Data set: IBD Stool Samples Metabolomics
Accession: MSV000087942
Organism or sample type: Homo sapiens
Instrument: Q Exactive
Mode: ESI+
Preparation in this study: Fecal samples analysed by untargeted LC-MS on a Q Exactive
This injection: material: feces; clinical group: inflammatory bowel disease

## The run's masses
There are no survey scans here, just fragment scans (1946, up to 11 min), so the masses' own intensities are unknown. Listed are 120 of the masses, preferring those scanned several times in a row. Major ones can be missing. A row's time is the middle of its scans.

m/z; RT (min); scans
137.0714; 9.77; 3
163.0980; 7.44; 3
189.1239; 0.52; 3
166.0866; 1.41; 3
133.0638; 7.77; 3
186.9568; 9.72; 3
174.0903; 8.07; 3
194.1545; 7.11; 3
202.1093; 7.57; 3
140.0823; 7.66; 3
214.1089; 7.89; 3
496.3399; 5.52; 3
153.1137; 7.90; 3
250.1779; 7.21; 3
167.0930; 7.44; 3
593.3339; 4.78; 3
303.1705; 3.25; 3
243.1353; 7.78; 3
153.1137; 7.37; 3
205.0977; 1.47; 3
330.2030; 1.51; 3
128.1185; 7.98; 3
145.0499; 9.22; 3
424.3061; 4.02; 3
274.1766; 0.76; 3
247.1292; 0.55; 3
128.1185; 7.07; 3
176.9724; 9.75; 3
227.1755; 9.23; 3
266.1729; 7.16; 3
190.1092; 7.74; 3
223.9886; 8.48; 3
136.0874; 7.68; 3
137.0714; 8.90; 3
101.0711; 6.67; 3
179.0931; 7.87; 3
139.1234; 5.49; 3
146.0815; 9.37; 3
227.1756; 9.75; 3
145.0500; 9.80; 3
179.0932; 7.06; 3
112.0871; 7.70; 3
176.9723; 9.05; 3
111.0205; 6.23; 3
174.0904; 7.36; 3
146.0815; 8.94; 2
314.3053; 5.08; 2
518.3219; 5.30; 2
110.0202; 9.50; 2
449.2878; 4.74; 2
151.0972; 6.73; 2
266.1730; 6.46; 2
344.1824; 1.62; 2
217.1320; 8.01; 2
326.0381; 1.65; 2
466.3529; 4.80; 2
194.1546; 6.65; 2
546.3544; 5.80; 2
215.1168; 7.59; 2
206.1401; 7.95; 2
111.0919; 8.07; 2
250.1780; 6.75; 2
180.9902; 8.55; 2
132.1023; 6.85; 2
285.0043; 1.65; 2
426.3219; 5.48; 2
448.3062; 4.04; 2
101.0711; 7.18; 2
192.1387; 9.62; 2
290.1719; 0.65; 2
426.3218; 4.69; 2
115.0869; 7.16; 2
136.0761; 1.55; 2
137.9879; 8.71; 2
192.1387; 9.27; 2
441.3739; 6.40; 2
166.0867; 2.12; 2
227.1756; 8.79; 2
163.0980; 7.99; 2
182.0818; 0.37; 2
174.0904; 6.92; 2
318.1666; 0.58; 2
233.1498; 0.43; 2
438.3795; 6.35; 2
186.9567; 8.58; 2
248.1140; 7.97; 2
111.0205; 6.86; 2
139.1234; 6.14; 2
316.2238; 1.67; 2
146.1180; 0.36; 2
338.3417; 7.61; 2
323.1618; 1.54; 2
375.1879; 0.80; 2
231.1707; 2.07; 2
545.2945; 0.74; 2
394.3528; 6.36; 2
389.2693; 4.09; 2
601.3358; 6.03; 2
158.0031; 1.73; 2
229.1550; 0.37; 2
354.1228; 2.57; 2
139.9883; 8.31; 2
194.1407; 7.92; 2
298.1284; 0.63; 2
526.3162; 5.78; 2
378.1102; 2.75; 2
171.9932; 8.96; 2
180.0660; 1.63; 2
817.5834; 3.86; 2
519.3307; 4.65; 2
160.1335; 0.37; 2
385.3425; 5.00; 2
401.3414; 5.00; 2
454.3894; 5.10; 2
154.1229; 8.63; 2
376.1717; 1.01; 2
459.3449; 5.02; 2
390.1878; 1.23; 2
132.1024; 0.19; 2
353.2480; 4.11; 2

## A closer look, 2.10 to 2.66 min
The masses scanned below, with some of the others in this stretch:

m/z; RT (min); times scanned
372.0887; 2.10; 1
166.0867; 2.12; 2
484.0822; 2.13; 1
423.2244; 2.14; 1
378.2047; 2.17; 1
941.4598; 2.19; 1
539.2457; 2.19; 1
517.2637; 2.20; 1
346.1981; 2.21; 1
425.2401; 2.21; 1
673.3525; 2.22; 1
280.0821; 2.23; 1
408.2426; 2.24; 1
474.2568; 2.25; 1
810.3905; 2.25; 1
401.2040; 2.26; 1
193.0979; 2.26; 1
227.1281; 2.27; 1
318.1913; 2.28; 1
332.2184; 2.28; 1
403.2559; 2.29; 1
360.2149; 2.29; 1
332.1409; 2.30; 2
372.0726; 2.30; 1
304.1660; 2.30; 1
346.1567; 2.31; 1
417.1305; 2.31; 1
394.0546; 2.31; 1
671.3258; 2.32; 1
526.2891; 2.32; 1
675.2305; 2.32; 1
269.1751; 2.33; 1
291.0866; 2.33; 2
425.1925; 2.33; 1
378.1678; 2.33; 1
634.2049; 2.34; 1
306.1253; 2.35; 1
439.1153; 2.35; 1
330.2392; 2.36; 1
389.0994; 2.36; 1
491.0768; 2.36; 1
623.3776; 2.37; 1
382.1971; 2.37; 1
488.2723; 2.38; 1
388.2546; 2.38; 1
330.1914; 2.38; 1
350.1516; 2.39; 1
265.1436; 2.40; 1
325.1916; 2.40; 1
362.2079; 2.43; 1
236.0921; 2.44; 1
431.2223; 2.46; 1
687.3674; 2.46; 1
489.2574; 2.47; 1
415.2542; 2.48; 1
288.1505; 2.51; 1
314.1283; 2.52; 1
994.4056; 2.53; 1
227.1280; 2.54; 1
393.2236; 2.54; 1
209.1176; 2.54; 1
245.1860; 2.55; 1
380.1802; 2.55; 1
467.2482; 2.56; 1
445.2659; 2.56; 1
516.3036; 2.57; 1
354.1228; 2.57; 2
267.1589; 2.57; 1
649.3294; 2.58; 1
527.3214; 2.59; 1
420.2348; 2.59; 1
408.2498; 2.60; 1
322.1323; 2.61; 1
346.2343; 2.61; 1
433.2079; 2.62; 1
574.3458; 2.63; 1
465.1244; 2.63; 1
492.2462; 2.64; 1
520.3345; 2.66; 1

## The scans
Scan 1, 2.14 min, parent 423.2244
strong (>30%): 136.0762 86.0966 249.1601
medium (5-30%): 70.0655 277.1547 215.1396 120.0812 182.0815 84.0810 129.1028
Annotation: Ion C20H31N4O6+, likely [M+H]+ of C20H30N4O6; structure open. Likely class: Polypeptides.
Annotated peaks:
  70.0655: C4H8N+
  84.0810: C5H10N+
  86.0966: C5H12N+
  120.0812: C8H10N+
  129.1028: C6H13N2O+
  136.0762: C8H10NO+
  182.0815: C9H12NO3+
  215.1396: C10H19N2O3+
  249.1601: C14H21N2O2+
  277.1547: C15H21N2O3+

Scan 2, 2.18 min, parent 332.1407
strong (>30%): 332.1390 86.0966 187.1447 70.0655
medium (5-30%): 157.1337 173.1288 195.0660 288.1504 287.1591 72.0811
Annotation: Losses from the precursor: CO2 to 288.1504. Fragments with one fitting formula: 173.1288 C8H17N2O2+, 157.1337 C8H17N2O+, 86.0966 C5H12N+, 72.0811 C4H10N+, 70.0655 C4H8N+. No formula scored well. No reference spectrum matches.

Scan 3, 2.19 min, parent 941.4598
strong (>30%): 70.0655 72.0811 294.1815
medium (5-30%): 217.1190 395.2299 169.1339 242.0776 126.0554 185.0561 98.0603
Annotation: Fragments with one fitting formula: 169.1339 C9H17N2O+, 126.0554 C6H8NO2+, 98.0603 C5H8NO+, 72.0811 C4H10N+, 70.0655 C4H8N+. No formula scored well. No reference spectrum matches.

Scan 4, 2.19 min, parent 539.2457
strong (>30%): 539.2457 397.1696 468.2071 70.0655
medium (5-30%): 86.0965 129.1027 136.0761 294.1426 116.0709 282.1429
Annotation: Fragments with one fitting formula: 136.0761 C8H10NO+, 129.1027 C6H13N2O+, 116.0709 C5H10NO2+, 86.0965 C5H12N+, 70.0655 C4H8N+. No formula scored well. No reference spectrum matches.

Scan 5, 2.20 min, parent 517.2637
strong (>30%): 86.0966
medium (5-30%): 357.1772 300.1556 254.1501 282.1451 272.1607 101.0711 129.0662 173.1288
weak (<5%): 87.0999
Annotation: Fragments with one fitting formula: 173.1288 C8H17N2O2+, 129.0662 C5H9N2O2+, 101.0711 C4H9N2O+, 86.0966 C5H12N+. Candidate ion formulas, none certain: C24H38N4NaO7+, score 0.13. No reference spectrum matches.

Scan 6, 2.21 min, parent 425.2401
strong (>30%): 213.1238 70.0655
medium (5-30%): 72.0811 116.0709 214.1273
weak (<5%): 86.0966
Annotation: The ion is C20H33N4O6+. Likely class: Polypeptides.
Annotated peaks:
  70.0655: C4H8N+
  72.0811: C4H10N+
  86.0966: C5H12N+
  116.0709: C5H10NO2+
  213.1238: C10H17N2O3+

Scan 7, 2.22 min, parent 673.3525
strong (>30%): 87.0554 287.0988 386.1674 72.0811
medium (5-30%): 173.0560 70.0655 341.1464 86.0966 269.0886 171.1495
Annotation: Ion C28H49N8O11+, likely [M+H]+ of C28H48N8O11; structure open. Likely class: Carboxylic acids and derivatives.
Annotated peaks:
  70.0655: C4H8N+
  72.0811: C4H10N+
  86.0966: C5H12N+
  87.0554: C3H7N2O+
  171.1495: C9H19N2O+
  173.0560: C6H9N2O4+
  269.0886: C10H13N4O5+

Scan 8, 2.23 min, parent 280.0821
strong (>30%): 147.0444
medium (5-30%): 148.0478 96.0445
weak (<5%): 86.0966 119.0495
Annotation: The ion is C13H14NO6+. Likely class: Carboxylic acids and derivatives.
Annotated peaks:
  96.0445: C5H6NO+
  119.0495: C8H7O+
  147.0444: C9H7O2+

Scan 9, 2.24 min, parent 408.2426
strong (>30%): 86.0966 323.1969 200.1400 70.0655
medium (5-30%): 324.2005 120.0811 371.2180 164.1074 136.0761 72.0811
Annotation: Fragments with one fitting formula: 164.1074 C10H14NO+, 136.0761 C8H10NO+, 120.0811 C8H10N+, 86.0966 C5H12N+, 72.0811 C4H10N+, 70.0655 C4H8N+. No formula scored well. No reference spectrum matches.

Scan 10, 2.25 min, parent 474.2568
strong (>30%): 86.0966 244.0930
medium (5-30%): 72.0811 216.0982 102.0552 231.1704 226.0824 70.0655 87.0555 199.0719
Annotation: Ion C20H36N5O8+, likely [M+H]+ of C20H35N5O8; structure open. Likely class: Polypeptides.
Possible structures for C20H35N5O8 [M+H]+ (probability):
  CC(C)CC(NC(=O)C(CCC(=O)O)NC(=O)C(N)CC(N)=O)C(=O)NC(C(=O)O)C(C)C (in silico), p=0.10
  CCC(C)C(NC(=O)C(CCC(=O)O)NC(=O)C(N)CC(N)=O)C(=O)NC(C(=O)O)C(C)C (in silico), p=0.03
  not listed, p=0.87
Annotated peaks:
  70.0655: C4H8N+
  72.0811: C4H10N+
  86.0966: C5H12N+
  87.0555: C3H7N2O+
  102.0552: C4H8NO2+
  199.0719: C8H11N2O4+
  216.0982: C8H14N3O4+
  226.0824: C9H12N3O4+
  231.1704: C11H23N2O3+
  244.0930: C9H14N3O5+

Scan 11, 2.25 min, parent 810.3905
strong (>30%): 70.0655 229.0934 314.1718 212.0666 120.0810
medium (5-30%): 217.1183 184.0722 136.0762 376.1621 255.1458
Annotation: Fragments with one fitting formula: 136.0762 C8H10NO+, 120.0810 C8H10N+, 70.0655 C4H8N+. No formula scored well. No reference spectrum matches.

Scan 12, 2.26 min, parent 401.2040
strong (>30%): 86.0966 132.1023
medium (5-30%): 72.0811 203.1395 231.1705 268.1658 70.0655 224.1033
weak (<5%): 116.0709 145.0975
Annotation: Best ion formula, uncertain: C17H29N4O7+.
Annotated peaks:
  70.0655: C4H8N+
  72.0811: C4H10N+
  86.0966: C5H12N+
  116.0709: C5H10NO2+
  132.1023: C6H14NO2+
  145.0975: C6H13N2O2+
  203.1395: C9H19N2O3+
  224.1033: C10H14N3O3+
  231.1705: C11H23N2O3+
  268.1658: C13H22N3O3+

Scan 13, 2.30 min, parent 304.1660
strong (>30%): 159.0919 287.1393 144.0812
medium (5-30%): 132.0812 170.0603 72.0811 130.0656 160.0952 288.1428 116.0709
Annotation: The ion is C16H22N3O3+. Likely class: Carboxylic acids and derivatives.
Annotated peaks:
  72.0811: C4H10N+
  116.0709: C5H10NO2+
  130.0656: C9H8N+
  132.0812: C9H10N+
  144.0812: C10H10N+
  159.0919: C10H11N2+
  170.0603: C11H8NO+
  287.1393: C16H19N2O3+ (NH3 lost)

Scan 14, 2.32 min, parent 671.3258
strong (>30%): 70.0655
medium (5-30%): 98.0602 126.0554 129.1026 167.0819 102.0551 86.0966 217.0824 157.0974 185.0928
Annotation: Fragments with one fitting formula: 167.0819 C8H11N2O2+, 157.0974 C7H13N2O2+, 129.1026 C6H13N2O+, 126.0554 C6H8NO2+, 102.0551 C4H8NO2+, 98.0602 C5H8NO+, 86.0966 C5H12N+, 70.0655 C4H8N+. No formula scored well. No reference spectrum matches.

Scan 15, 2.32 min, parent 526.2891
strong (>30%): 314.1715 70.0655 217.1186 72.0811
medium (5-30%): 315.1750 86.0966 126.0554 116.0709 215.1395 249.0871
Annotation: Best ion formula, uncertain: C24H40N5O8+.
Annotated peaks:
  70.0655: C4H8N+
  72.0811: C4H10N+
  86.0966: C5H12N+
  116.0709: C5H10NO2+
  126.0554: C6H8NO2+
  215.1395: C10H19N2O3+
  217.1186: C9H17N2O4+
  249.0871: C12H13N2O4+
  314.1715: C14H24N3O5+

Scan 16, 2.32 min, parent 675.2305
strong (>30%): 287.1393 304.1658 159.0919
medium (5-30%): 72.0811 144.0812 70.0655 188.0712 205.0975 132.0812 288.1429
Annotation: Fragments with one fitting formula: 159.0919 C10H11N2+, 144.0812 C10H10N+, 132.0812 C9H10N+, 72.0811 C4H10N+, 70.0655 C4H8N+. Candidate ion formulas, none certain: C34H35N4O11+, score 0.18. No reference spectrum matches.

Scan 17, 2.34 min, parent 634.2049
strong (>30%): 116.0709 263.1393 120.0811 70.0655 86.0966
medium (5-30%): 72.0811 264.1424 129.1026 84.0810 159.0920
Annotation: Fragments with one fitting formula: 159.0920 C10H11N2+, 129.1026 C6H13N2O+, 120.0811 C8H10N+, 116.0709 C5H10NO2+, 86.0966 C5H12N+, 84.0810 C5H10N+, 72.0811 C4H10N+, 70.0655 C4H8N+. No formula scored well. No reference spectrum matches.

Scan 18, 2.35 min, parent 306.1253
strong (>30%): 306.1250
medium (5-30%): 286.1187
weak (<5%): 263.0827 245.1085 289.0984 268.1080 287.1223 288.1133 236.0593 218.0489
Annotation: [M+H]+ of C15H16FN3O3; best candidate, uncertain: NCCNc1cc2c(cc1F)c(=O)c(C(=O)O)cn2C1CC1. Likely class: Quinolines and derivatives.
Possible structures for C15H16FN3O3 [M+H]+ (probability):
  NCCNc1cc2c(cc1F)c(=O)c(C(=O)O)cn2C1CC1, p=0.69
  not listed, p=0.31
Annotated peaks:
  245.1085: C14H14FN2O+ (CH3NO2 lost)
  263.0827: C13H12FN2O3+ (C2H5N lost)
  268.1080: C15H14N3O2+
  286.1187: C15H16N3O3+ (HF lost)
  289.0984: C15H14FN2O3+ (NH3 lost)
  306.1250: C15H17FN3O3+ precursor

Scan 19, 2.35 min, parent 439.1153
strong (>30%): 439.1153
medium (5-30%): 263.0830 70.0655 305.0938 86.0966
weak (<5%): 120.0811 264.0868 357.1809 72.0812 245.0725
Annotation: Losses from the precursor: C6H8O6 to 263.0830. Fragments with one fitting formula: 120.0811 C8H10N+, 86.0966 C5H12N+, 72.0812 C4H10N+, 70.0655 C4H8N+. Candidate ion formulas, none certain: C17H24N2NaO8S+, score 0.23. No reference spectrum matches.

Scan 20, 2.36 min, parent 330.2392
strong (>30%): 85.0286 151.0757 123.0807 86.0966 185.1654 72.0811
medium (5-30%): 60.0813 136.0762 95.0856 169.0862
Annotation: Ion C16H32N3O4+, likely [M+H]+ of C16H31N3O4; structure open.
Possible structures for C16H31N3O4 [M+H]+ (probability):
  Ile-Val-Val, CCC(C)C(N)C(=O)NC(C(=O)NC(C(=O)O)C(C)C)C(C)C, p=0.05
  Leu-Val-Val, CC(C)CC(N)C(=O)NC(C(=O)NC(C(=O)O)C(C)C)C(C)C, p=0.05
  not listed, p=0.90
Annotated peaks:
  60.0813: C3H10N+
  72.0811: C4H10N+
  85.0286: C4H5O2+
  86.0966: C5H12N+
  95.0856: C7H11+
  123.0807: C8H11O+
  136.0762: C8H10NO+
  151.0757: C9H11O2+
  169.0862: C9H13O3+
  185.1654: C10H21N2O+

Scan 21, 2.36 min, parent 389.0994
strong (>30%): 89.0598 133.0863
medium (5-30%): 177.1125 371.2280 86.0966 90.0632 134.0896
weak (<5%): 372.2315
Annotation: Fragments with one fitting formula: 133.0863 C6H13O3+, 89.0598 C4H9O2+, 86.0966 C5H12N+. Candidate ion formulas, none certain: C18H17N2O8+, score 0.14. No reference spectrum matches.

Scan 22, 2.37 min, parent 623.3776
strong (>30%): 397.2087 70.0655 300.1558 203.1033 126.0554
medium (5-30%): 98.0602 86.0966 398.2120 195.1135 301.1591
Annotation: Ion C30H51N6O8+, likely [M+H]+ of C30H50N6O8; structure open. Likely class: Polypeptides.
Annotated peaks:
  70.0655: C4H8N+
  86.0966: C5H12N+
  98.0602: C5H8NO+
  126.0554: C6H8NO2+
  195.1135: C10H15N2O2+
  203.1033: C8H15N2O4+
  300.1558: C13H22N3O5+
  397.2087: C18H29N4O6+

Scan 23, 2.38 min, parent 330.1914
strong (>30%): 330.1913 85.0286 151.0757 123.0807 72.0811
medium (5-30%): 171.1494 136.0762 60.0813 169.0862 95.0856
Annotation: Lipid: CAR 9:2;O2 (C16H27NO6, [M+H]+).
Annotated peaks:
  60.0813: C3H10N+
  72.0811: C4H10N+
  85.0286: C4H5O2+
  95.0856: C7H11+
  123.0807: C8H11O+
  136.0762: C8H10NO+
  151.0757: C9H11O2+
  169.0862: C9H13O3+
  330.1913: C16H28NO6+ precursor

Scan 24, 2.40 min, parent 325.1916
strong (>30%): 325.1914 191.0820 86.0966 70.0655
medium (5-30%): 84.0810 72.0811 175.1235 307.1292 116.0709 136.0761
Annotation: Best ion formula, uncertain: C20H25N2O2+.
Annotated peaks:
  70.0655: C4H8N+
  72.0811: C4H10N+
  84.0810: C5H10N+
  86.0966: C5H12N+
  116.0709: C5H10NO2+
  136.0761: C8H10NO+
  175.1235: C11H15N2+
  191.0820: C10H11N2O2+
  325.1914: C20H25N2O2+ precursor

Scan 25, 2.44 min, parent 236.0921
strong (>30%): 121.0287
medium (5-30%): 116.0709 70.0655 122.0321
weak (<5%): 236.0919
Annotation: Ion C12H14NO4+, likely [M+H]+ of C12H13NO4; structure open.
Annotated peaks:
  70.0655: C4H8N+
  116.0709: C5H10NO2+
  121.0287: C7H5O2+
  236.0919: C12H14NO4+ precursor

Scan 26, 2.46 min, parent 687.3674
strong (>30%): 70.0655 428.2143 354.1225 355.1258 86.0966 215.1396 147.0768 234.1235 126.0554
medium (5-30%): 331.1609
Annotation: Fragments with one fitting formula: 147.0768 C5H11N2O3+, 126.0554 C6H8NO2+, 86.0966 C5H12N+, 70.0655 C4H8N+. No formula scored well. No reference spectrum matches.

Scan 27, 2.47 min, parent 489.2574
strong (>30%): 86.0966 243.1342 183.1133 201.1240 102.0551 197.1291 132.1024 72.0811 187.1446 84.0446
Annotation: Ion C21H37N4O9+, likely [M+H]+ of C21H36N4O9; structure open.
Possible structures for C21H36N4O9 [M+H]+ (probability):
  CC(C)CC(NC(=O)C(CCC(=O)O)NC(=O)C(CCC(=O)O)NC(=O)C(N)C(C)C)C(=O)O (in silico), p=0.09
  CCC(C)C(NC(=O)C(CCC(=O)O)NC(=O)C(CCC(=O)O)NC(=O)C(N)C(C)C)C(=O)O (in silico), p=0.03
  not listed, p=0.88
Annotated peaks:
  72.0811: C4H10N+
  84.0446: C4H6NO+
  86.0966: C5H12N+
  102.0551: C4H8NO2+
  132.1024: C6H14NO2+
  183.1133: C9H15N2O2+
  187.1446: C9H19N2O2+
  197.1291: C10H17N2O2+
  201.1240: C9H17N2O3+
  243.1342: C11H19N2O4+

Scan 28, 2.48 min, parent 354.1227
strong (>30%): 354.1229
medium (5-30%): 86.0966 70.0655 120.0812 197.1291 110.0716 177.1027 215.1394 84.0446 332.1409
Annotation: Ion C17H18FN3NaO3+, likely [M+Na]+ of C17H18FN3O3; structure open. Likely class: Quinolines and derivatives. Another ion of the same compound would help confirm this.
Annotated peaks:
  70.0655: C4H8N+
  84.0446: C4H6NO+
  86.0966: C5H12N+
  110.0716: C5H8N3+
  120.0812: C8H10N+
  177.1027: C10H13N2O+
  354.1229: C17H18FN3NaO3+ precursor

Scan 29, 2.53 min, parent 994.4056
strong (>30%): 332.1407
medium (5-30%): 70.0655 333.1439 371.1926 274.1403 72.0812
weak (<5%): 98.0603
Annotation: Fragments with one fitting formula: 72.0812 C4H10N+, 70.0655 C4H8N+. No formula scored well. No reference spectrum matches.

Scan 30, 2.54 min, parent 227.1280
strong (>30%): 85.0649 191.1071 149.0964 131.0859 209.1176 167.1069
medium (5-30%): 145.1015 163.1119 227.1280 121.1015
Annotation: [M+H]+ of C12H18O4. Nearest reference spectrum 12-hydroxyjasmonic acid, O=C(O)CC1CCC(=O)C1CC=CCCO; the fit is partial, so an isomer is as likely. Compound class: Fatty Acyls.
Annotated peaks:
  85.0649: C5H9O+
  131.0859: C10H11+
  145.1015: C11H13+
  149.0964: C10H13O+ (C2H6O3 lost)
  163.1119: C11H15O+ (CH2O2 + H2O lost)
  167.1069: C10H15O2+ (C2H4O2 lost)
  191.1071: C12H15O2+ (2 H2O lost)
  209.1176: C12H17O3+ (H2O lost)
  227.1280: C12H19O4+ precursor

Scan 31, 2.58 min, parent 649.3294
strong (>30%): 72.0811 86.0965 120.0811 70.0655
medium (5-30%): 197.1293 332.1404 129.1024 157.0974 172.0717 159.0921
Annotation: Ion C29H45N8O9+, likely [M+H]+ of C29H44N8O9; structure open.
Annotated peaks:
  70.0655: C4H8N+
  72.0811: C4H10N+
  86.0965: C5H12N+
  120.0811: C8H10N+
  129.1024: C6H13N2O+
  157.0974: C7H13N2O2+
  159.0921: C10H11N2+
  172.0717: C6H10N3O3+
  197.1293: C10H17N2O2+
  332.1404: C20H18N3O2+

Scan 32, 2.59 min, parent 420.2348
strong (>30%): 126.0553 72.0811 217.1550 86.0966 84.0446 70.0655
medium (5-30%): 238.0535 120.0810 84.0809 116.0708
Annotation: Best ion formula, uncertain: C18H34N3O8+.
Annotated peaks:
  70.0655: C4H8N+
  72.0811: C4H10N+
  84.0446: C4H6NO+
  84.0809: C5H10N+
  86.0966: C5H12N+
  116.0708: C5H10NO2+
  120.0810: C8H10N+
  126.0553: C6H8NO2+
  217.1550: C10H21N2O3+

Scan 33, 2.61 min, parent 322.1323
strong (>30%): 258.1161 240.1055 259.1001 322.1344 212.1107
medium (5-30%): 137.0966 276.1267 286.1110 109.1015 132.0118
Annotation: Ion C13H24NO6S+, likely [M+H]+ of C13H23NO6S; structure open. Likely class: Carboxylic acids and derivatives.
Annotated peaks:
  109.1015: C8H13+
  132.0118: C4H6NO2S+
  137.0966: C9H13O+
  212.1107: C11H18NOS+
  240.1055: C12H18NO2S+
  258.1161: C12H20NO3S+ (CH2O2 + H2O lost)
  259.1001: C12H19O4S+ (CH5NO2 lost)
  276.1267: C12H22NO4S+ (CH2O2 lost)
  286.1110: C13H20NO4S+ (2 H2O lost)
  322.1344: C13H24NO6S+ precursor

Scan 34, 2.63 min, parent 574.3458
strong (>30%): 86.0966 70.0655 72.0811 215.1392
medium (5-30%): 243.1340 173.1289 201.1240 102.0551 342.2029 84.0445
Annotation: Ion C26H48N5O9+, likely [M+H]+ of C26H47N5O9; structure open.
Annotated peaks:
  70.0655: C4H8N+
  72.0811: C4H10N+
  84.0445: C4H6NO+
  86.0966: C5H12N+
  102.0551: C4H8NO2+
  173.1289: C8H17N2O2+
  201.1240: C9H17N2O3+
  215.1392: C10H19N2O3+
  243.1340: C11H19N2O4+
  342.2029: C16H28N3O5+

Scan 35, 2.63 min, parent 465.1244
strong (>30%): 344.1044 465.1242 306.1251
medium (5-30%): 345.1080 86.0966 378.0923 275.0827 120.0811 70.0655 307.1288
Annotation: Fragments with one fitting formula: 120.0811 C8H10N+, 86.0966 C5H12N+, 70.0655 C4H8N+. Candidate ion formulas, none certain: C18H26N4NaO5S2+, score 0.08. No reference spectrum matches.

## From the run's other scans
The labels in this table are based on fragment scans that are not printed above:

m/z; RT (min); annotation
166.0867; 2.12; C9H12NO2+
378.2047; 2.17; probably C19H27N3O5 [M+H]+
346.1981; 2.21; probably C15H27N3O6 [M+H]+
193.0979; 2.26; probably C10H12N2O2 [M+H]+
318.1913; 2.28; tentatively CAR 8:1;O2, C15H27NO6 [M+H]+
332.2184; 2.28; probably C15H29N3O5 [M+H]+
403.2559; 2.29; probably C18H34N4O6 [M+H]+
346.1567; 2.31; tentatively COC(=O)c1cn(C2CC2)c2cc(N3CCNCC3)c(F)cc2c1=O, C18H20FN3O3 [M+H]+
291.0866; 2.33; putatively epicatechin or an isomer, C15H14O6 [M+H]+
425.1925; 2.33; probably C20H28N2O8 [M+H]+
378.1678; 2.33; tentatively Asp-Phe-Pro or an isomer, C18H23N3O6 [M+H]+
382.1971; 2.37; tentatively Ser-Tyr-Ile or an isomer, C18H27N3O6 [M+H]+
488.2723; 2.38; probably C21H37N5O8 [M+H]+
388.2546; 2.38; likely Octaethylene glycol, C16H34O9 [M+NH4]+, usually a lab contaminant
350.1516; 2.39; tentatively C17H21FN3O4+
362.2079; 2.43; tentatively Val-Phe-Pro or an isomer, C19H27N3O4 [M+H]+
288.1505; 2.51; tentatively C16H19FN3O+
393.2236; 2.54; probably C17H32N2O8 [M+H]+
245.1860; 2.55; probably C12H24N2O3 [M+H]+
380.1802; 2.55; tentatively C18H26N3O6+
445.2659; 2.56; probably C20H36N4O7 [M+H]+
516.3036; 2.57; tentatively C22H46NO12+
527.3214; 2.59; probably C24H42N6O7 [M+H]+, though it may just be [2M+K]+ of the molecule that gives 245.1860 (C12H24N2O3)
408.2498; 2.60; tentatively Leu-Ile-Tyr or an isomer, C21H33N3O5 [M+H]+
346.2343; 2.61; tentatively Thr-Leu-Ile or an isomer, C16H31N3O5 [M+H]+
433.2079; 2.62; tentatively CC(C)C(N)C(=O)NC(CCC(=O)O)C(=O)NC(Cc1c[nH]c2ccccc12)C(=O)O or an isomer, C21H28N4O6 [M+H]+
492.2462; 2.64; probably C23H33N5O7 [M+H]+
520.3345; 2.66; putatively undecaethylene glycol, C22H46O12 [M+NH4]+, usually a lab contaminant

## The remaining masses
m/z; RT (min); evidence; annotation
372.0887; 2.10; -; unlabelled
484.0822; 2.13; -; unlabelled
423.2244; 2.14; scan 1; probably C20H30N4O6 [M+H]+
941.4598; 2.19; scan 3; unlabelled
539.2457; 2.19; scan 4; unlabelled
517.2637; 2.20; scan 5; unlabelled
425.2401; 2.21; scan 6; C20H33N4O6+
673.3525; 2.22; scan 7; probably C28H48N8O11 [M+H]+
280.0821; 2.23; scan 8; C13H14NO6+
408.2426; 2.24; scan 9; unlabelled
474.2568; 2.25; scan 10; probably C20H35N5O8 [M+H]+
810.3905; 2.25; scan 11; unlabelled
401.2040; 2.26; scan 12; tentatively C17H29N4O7+
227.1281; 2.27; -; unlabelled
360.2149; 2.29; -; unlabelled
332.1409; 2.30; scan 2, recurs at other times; unlabelled (perhaps background, or a peak's tail)
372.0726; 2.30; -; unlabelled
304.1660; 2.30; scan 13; C16H22N3O3+
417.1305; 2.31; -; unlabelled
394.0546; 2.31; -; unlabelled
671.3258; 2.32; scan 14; unlabelled
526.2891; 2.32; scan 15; tentatively C24H40N5O8+
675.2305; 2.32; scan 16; unlabelled
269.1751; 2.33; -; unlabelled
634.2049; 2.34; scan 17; unlabelled
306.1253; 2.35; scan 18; tentatively NCCNc1cc2c(cc1F)c(=O)c(C(=O)O)cn2C1CC1, C15H16FN3O3 [M+H]+
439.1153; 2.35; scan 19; unlabelled
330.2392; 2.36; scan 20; probably C16H31N3O4 [M+H]+
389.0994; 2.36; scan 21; unlabelled
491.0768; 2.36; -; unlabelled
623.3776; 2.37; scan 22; probably C30H50N6O8 [M+H]+
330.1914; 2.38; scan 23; CAR 9:2;O2, C16H27NO6 [M+H]+
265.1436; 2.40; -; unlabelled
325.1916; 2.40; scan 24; tentatively C20H25N2O2+
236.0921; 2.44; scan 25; probably C12H13NO4 [M+H]+
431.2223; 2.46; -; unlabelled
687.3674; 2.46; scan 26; unlabelled
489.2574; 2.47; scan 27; probably C21H36N4O9 [M+H]+
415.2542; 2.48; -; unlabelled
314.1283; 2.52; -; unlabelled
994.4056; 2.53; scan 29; unlabelled
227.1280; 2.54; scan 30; tentatively 12-hydroxyjasmonic acid or an isomer, C12H18O4 [M+H]+
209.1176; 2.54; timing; probably [M+H-H2O]+ of the molecule that gives 227.1280 (tentatively 12-hydroxyjasmonic acid or an isomer)
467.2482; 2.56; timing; probably [M+Na]+ of the molecule that gives 445.2659 (C20H36N4O7)
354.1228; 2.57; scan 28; probably C17H18FN3O3 [M+Na]+
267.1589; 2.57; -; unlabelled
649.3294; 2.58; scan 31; probably C29H44N8O9 [M+H]+
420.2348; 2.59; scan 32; tentatively C18H34N3O8+
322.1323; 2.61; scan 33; probably C13H23NO6S [M+H]+
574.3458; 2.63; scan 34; probably C26H47N5O9 [M+H]+
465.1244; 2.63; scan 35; unlabelled

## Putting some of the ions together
- At 2.54 min, 2 masses probably come from one molecule, tentatively 12-hydroxyjasmonic acid or an isomer (C12H18O4): 227.1280 [M+H]+ and 209.1176 [M+H-H2O]+.
- At 2.56 min, 2 masses probably come from one molecule, C20H36N4O7: 445.2659 [M+H]+ and 467.2482 [M+Na]+.